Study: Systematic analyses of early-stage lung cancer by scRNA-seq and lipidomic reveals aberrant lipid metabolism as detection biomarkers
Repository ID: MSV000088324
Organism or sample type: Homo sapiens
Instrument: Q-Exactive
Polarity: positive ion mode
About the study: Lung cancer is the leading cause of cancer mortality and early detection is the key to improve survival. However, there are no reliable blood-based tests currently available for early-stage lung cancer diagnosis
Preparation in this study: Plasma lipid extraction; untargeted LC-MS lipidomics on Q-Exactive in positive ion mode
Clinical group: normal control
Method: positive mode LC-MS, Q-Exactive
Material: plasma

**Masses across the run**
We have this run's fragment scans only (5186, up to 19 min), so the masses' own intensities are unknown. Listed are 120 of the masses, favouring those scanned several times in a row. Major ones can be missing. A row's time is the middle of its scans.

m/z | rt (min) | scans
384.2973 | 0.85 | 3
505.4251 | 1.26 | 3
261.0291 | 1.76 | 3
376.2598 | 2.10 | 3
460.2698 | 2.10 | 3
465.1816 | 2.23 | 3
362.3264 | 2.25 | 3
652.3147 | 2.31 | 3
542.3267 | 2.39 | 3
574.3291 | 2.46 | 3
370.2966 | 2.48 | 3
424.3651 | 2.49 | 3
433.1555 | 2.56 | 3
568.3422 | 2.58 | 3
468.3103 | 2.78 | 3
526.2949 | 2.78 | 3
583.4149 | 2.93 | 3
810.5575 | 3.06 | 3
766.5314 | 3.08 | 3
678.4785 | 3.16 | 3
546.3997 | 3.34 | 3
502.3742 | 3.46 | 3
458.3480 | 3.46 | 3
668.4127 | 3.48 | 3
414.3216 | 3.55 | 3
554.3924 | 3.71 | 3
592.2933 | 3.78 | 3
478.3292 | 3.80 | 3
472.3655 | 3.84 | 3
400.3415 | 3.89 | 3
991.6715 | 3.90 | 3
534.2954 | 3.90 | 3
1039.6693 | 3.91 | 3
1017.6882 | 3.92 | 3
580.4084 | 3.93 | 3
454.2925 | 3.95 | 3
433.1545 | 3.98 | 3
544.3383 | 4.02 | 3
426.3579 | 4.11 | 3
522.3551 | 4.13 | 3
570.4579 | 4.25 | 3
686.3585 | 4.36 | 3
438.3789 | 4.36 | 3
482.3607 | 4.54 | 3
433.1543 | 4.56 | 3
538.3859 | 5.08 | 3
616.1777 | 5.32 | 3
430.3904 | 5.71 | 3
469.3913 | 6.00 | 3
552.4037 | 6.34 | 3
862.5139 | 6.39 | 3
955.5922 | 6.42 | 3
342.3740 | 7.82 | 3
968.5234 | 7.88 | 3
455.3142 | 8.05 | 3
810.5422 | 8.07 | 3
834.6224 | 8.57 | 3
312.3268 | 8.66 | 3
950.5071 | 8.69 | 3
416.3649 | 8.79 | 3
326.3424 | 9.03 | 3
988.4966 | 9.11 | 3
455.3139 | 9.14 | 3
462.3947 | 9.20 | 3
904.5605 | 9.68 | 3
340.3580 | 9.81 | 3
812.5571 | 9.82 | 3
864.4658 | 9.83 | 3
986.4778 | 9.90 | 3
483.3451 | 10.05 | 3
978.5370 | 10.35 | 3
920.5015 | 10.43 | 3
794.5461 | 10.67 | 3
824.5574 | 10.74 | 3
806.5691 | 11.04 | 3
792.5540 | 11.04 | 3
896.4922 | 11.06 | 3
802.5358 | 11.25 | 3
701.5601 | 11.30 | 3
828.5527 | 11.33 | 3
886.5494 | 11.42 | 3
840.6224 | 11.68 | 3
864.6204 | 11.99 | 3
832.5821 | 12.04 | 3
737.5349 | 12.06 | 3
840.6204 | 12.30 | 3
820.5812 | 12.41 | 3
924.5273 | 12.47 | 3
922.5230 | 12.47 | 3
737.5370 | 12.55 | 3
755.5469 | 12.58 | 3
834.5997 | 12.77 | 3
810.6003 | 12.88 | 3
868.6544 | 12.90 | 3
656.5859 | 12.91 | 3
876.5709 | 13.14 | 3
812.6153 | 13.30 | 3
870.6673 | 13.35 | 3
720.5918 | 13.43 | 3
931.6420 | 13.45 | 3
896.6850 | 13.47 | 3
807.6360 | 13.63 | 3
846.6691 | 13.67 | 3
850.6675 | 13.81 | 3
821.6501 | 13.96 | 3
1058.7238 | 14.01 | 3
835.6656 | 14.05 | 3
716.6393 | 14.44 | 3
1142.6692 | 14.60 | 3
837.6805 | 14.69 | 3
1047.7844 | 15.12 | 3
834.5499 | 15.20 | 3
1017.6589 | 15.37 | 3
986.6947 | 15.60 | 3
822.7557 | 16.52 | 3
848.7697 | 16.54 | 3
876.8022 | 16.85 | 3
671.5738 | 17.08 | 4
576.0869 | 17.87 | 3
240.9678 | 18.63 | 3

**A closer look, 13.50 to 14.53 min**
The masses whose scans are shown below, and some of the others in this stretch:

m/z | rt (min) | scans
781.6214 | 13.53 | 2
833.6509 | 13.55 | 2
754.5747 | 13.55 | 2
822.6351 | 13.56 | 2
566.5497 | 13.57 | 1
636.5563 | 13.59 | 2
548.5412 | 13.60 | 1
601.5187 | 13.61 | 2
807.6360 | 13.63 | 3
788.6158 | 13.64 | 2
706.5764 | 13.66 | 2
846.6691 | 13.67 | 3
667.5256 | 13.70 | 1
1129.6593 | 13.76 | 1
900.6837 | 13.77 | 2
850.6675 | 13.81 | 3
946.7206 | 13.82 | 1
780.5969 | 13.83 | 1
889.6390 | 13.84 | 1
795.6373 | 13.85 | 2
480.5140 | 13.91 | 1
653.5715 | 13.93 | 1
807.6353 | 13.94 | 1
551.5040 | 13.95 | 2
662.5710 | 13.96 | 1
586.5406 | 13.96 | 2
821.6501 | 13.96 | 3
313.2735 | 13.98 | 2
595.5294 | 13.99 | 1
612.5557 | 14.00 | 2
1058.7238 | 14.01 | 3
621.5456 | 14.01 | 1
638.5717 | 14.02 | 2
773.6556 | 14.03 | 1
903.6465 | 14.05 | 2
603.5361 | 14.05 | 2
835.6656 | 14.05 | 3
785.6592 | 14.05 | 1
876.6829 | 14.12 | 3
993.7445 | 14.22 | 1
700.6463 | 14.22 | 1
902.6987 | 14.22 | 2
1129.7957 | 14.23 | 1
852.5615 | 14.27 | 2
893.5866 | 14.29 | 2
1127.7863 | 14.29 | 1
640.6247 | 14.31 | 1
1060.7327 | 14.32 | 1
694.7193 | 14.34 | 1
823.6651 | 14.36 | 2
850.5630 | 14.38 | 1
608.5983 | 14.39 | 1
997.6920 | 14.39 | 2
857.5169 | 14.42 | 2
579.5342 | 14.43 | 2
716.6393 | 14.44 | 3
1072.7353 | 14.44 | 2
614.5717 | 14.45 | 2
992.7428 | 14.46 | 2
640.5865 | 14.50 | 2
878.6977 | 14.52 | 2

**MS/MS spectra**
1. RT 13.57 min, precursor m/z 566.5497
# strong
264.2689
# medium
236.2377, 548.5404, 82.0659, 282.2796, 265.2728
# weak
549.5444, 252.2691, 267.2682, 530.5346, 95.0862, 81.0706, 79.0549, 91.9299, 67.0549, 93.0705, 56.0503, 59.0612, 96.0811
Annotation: Lipid: Cer 18:1;O2/18:0 (C36H71NO3, [M+H]+). Double-bond positions are not determined.

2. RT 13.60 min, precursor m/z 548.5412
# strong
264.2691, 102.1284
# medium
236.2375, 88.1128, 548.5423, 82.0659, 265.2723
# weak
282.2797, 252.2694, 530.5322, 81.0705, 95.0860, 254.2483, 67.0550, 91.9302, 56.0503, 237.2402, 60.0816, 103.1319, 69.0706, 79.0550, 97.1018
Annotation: Elutes with scan 1, and the two masses fit one molecule, C36H71NO3, as [M+H]+ there and [M+H-H2O]+ here. That would make the ion C36H70NO2+.

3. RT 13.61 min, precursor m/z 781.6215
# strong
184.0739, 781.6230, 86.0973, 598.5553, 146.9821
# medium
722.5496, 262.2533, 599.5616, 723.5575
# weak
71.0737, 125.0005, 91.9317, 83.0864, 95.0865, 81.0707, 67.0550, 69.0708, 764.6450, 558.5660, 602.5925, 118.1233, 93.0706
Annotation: Fragments: 722.5496 C40H78NNaO6P+, 95.0865 C7H11+, 86.0973 C5H12N+, 83.0864 C6H11+. Best ion formula, uncertain: C43H87N2NaO6P+. (p = 0.75)

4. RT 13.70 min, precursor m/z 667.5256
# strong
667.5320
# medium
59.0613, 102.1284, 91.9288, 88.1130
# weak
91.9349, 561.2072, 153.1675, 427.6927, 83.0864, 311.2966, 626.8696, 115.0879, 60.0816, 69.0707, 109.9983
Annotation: Best ion formula, uncertain: C41H72NaO5+. This ion alone may not settle the call.

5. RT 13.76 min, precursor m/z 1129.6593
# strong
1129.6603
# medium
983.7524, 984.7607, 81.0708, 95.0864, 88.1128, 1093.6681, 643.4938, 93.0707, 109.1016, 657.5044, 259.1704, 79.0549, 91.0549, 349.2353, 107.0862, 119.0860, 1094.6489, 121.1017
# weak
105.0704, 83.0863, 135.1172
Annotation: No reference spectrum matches. No confident formula. Low-mass fragments fit 109.1016 C8H13+, 95.0864 C7H11+, 93.0707 C7H9+, 88.1128 C5H14N+, 81.0708 C6H9+.

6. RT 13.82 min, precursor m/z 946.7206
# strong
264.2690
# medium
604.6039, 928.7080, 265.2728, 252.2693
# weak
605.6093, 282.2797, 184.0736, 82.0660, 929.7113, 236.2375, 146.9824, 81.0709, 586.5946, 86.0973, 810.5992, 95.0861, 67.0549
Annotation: Fragment formulas: 928.7080 C52H98NO12+, 604.6039 C40H78NO2+, 264.2690 C18H34N+. Likely formula C52H99NO13 ([M+H]+, ion C52H100NO13+). (p = 0.86)

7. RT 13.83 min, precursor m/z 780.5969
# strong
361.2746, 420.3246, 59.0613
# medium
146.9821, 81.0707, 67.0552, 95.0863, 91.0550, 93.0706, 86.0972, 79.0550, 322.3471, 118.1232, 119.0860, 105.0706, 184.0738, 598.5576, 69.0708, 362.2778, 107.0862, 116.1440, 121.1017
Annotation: Best ion formula, uncertain: C45H83NO7P+. A better scan would help confirm this. (p = 0.72)

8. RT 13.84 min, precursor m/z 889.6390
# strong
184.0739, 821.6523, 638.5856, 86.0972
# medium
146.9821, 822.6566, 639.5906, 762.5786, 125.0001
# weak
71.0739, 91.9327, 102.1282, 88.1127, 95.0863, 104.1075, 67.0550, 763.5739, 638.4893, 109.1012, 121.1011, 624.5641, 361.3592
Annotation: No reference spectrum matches. No confident formula. Low-mass fragments fit 102.1282 C6H16N+, 95.0863 C7H11+, 88.1127 C5H14N+, 86.0972 C5H12N+.

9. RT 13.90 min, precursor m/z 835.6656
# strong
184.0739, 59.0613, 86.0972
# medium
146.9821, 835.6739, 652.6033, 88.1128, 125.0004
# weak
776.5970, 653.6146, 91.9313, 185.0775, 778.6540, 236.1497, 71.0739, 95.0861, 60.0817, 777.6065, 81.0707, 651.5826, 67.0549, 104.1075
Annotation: Best ion formula, uncertain: C47H93N2NaO6P+. (p = 0.69)

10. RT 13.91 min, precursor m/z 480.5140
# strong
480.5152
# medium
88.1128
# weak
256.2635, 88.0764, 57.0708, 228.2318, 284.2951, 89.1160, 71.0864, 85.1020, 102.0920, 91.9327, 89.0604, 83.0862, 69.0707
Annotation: Ion C32H66NO+; neutral C32H65NO, RDBE 1; structure open.

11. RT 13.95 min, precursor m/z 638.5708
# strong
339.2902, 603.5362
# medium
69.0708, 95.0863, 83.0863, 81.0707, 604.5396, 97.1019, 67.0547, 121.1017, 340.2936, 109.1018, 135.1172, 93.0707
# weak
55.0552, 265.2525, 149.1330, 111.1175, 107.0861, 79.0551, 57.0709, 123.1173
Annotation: Fragments are those of a diacylglycerol. Mass fits DG 18:1_18:1, C39H72O5, as [M+NH4]+. Double-bond positions are not determined.

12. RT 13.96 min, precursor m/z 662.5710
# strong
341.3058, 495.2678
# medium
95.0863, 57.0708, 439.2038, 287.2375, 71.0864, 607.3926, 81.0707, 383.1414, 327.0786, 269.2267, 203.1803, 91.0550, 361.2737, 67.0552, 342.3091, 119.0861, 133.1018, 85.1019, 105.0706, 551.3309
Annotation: [M+NH4]+ of DG 18:0_20:4, C41H72O5 (rule-based lipid annotation).

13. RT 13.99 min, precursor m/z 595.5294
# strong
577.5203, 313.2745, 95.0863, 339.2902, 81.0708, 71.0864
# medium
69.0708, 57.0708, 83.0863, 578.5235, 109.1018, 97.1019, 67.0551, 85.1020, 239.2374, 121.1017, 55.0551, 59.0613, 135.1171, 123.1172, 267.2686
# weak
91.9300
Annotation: Fragment formulas: 577.5203 C37H69O4+, 339.2902 C21H39O3+, 313.2745 C19H37O3+, 95.0863 C7H11+, 81.0708 C6H9+, 71.0864 C5H11+. Likely formula C37H70O5 ([M+H]+, ion C37H71O5+). (p = 1.00)

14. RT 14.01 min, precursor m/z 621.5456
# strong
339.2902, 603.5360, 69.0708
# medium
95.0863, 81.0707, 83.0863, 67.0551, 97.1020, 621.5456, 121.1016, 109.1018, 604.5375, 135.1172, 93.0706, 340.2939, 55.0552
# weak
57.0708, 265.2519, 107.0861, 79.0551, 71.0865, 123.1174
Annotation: Appears at about the same time as scan 11, and the two masses fit one molecule, C39H72O5, as [M+NH4]+ there and [M+H]+ here. So this ion is probably C39H73O5+.

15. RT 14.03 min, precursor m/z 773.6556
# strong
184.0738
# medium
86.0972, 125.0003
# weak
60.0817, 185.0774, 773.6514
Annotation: Level 3: SM 39:1;O2 | C44H89N2O6P | [M+H]+. Only the total of carbons and double bonds is known.

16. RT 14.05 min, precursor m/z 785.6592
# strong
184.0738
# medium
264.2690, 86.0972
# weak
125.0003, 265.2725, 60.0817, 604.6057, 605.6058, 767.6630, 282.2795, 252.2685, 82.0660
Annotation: Fragments: 264.2690 C18H34N+, 184.0738 C5H15NO4P+, 125.0003 C2H6O4P+, 86.0972 C5H12N+. [M+H]+ of SM 40:2;O2, C45H89N2O6P. (p = 0.95)

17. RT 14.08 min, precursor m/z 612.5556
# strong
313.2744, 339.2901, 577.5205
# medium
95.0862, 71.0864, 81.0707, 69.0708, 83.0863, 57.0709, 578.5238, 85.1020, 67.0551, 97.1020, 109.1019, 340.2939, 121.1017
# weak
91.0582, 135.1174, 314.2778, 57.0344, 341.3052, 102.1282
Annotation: Appears at about the same time as scan 13, and the two masses fit one molecule, C37H70O5, as [M+H]+ there and [M+NH4]+ here. DG 16:0_18:1, C37H70O5, [M+NH4]+; diacylglycerol by its class-specific fragments. Double-bond positions are not determined.

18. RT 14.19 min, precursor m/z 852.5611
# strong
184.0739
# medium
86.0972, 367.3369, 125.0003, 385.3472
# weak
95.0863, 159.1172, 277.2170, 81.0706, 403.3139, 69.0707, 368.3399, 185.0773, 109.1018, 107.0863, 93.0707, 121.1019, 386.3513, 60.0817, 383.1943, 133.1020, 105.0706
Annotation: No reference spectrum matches. No confident formula. Low-mass fragments fit 95.0863 C7H11+, 86.0972 C5H12N+, 81.0706 C6H9+.

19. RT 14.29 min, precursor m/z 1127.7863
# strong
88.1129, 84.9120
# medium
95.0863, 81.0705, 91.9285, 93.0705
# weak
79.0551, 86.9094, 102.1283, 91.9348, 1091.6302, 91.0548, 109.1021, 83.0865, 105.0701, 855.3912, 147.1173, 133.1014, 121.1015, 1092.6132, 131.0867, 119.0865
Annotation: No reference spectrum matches. No confident formula. Low-mass fragments fit 95.0863 C7H11+, 93.0705 C7H9+, 88.1129 C5H14N+, 81.0705 C6H9+, 79.0551 C6H7+.

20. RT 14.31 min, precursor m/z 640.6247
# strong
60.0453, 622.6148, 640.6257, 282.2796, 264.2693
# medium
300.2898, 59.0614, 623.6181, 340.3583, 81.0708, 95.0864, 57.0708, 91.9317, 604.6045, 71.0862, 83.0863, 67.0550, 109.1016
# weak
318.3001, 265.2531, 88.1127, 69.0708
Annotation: Assigned product ions: 622.6148 C40H80NO3+, 282.2796 C18H36NO+, 264.2693 C18H34N+, 60.0453 C2H6NO+. A weak lead: Cer 40:0;O3, C40H81NO4, [M+H]+. (p = 0.62)

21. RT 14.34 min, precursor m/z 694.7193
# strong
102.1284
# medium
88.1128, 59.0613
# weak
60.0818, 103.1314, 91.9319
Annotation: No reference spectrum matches. Candidate ion formulas, none certain: C44H92N3O2+, score 0.21. Low-mass fragments fit 102.1284 C6H16N+, 88.1128 C5H14N+, 60.0818 C3H10N+, 59.0613 C2H7N2+.

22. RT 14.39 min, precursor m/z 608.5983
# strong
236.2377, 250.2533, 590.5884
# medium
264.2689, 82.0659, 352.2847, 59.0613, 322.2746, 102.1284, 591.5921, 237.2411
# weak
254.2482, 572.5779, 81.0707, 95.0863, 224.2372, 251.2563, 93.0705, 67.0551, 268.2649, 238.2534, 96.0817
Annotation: Fragments: 590.5884 C39H76NO2+, 322.2746 C20H36NO2+, 264.2689 C18H34N+, 250.2533 C17H32N+, 236.2377 C16H30N+, 82.0659 C5H8N+. Likely formula C39H77NO3 ([M+H]+, ion C39H78NO3+). (p = 0.92)

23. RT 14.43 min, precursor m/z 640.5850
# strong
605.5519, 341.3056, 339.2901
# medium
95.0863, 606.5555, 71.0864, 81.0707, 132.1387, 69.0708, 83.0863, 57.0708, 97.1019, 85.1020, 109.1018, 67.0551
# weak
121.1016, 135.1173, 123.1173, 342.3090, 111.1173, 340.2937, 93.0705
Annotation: Ion formula C39H78NO5+; adduct and structure open. (p = 1.00)

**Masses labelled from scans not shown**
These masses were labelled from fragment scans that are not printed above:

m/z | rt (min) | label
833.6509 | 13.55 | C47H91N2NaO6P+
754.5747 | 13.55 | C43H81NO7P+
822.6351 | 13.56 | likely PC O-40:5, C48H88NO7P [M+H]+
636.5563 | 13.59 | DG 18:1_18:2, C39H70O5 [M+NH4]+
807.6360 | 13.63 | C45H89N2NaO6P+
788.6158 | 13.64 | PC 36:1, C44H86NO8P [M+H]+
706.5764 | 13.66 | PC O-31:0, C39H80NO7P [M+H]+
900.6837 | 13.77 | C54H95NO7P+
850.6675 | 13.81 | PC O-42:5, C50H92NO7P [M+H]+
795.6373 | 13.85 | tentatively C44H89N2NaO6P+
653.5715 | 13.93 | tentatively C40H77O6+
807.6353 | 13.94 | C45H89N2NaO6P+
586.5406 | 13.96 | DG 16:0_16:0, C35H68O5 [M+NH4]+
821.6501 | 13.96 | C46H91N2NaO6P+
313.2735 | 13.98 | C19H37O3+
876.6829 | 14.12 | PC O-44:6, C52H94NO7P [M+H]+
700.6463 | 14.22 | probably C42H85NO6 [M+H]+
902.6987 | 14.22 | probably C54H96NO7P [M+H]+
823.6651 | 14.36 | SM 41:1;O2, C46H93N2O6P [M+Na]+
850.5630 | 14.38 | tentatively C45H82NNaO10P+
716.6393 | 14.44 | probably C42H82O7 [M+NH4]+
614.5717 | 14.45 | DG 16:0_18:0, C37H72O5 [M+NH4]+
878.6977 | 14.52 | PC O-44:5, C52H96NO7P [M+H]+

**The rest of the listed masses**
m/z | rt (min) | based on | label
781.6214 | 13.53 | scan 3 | tentatively C43H87N2NaO6P+
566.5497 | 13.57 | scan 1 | Cer 18:1;O2/18:0, C36H71NO3 [M+H]+
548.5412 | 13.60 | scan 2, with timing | probably [M+H-H2O]+ of the molecule that gives 566.5497 (Cer 18:1;O2/18:0)
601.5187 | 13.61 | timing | probably [M+H-H2O]+ of the molecule that gives 636.5563 (DG 18:1_18:2)
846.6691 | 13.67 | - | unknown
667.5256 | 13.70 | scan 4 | tentatively C41H72NaO5+
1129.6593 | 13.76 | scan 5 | unknown
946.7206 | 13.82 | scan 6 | probably C52H99NO13 [M+H]+
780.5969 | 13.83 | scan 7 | tentatively C45H83NO7P+
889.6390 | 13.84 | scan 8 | unknown
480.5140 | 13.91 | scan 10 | C32H66NO+
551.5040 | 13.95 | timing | probably [M+H-H2O]+ of the molecule that gives 586.5406 (DG 16:0_16:0)
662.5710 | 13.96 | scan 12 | DG 18:0_20:4, C41H72O5 [M+NH4]+
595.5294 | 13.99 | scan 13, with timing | probably [M+H]+ of the molecule that gives 612.5557 (DG 16:0_18:1)
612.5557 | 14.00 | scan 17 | DG 16:0_18:1, C37H70O5 [M+NH4]+
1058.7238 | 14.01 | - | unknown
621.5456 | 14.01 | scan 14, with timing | probably [M+H]+ of the molecule that gives 638.5717 (DG 18:1_18:1)
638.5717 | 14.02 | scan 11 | DG 18:1_18:1, C39H72O5 [M+NH4]+
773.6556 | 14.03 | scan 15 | SM 39:1;O2, C44H89N2O6P [M+H]+
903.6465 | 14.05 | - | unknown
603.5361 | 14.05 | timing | probably [M+H-H2O]+ of the molecule that gives 638.5717 (DG 18:1_18:1)
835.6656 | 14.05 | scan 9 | tentatively C47H93N2NaO6P+
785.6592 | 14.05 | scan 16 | SM 40:2;O2, C45H89N2O6P [M+H]+
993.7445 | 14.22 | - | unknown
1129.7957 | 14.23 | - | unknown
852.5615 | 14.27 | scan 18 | unknown
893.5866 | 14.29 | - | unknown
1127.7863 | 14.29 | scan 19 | unknown
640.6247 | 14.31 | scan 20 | tentatively Cer 40:0;O3, C40H81NO4 [M+H]+
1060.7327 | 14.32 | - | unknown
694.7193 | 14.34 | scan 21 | unknown
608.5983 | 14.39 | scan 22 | probably C39H77NO3 [M+H]+
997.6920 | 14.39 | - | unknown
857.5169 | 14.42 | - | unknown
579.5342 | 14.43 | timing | probably [M+H-H2O]+ of the molecule that gives 614.5717 (DG 16:0_18:0)
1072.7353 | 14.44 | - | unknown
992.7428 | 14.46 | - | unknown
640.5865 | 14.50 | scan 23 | C39H78NO5+

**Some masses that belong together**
- At 13.57 min, 2 masses probably come from one molecule, Cer 18:1;O2/18:0 (C36H71NO3): 566.5497 [M+H]+ and 548.5412 [M+H-H2O]+.
- At 13.59 min, 2 masses probably come from one molecule, DG 18:1_18:2 (C39H70O5): 636.5563 [M+NH4]+ and 601.5187 [M+H-H2O]+.
- At 13.96 min, 2 masses probably come from one molecule, DG 16:0_16:0 (C35H68O5): 586.5406 [M+NH4]+ and 551.5040 [M+H-H2O]+.
- At 14.00 min, 2 masses probably come from one molecule, DG 16:0_18:1 (C37H70O5): 612.5557 [M+NH4]+ and 595.5294 [M+H]+.
- At 14.02 min, 3 masses probably come from one molecule, DG 18:1_18:1 (C39H72O5): 638.5717 [M+NH4]+, 621.5456 [M+H]+ and 603.5361 [M+H-H2O]+.
- At 14.45 min, 2 masses probably come from one molecule, DG 16:0_18:0 (C37H72O5): 614.5717 [M+NH4]+ and 579.5342 [M+H-H2O]+.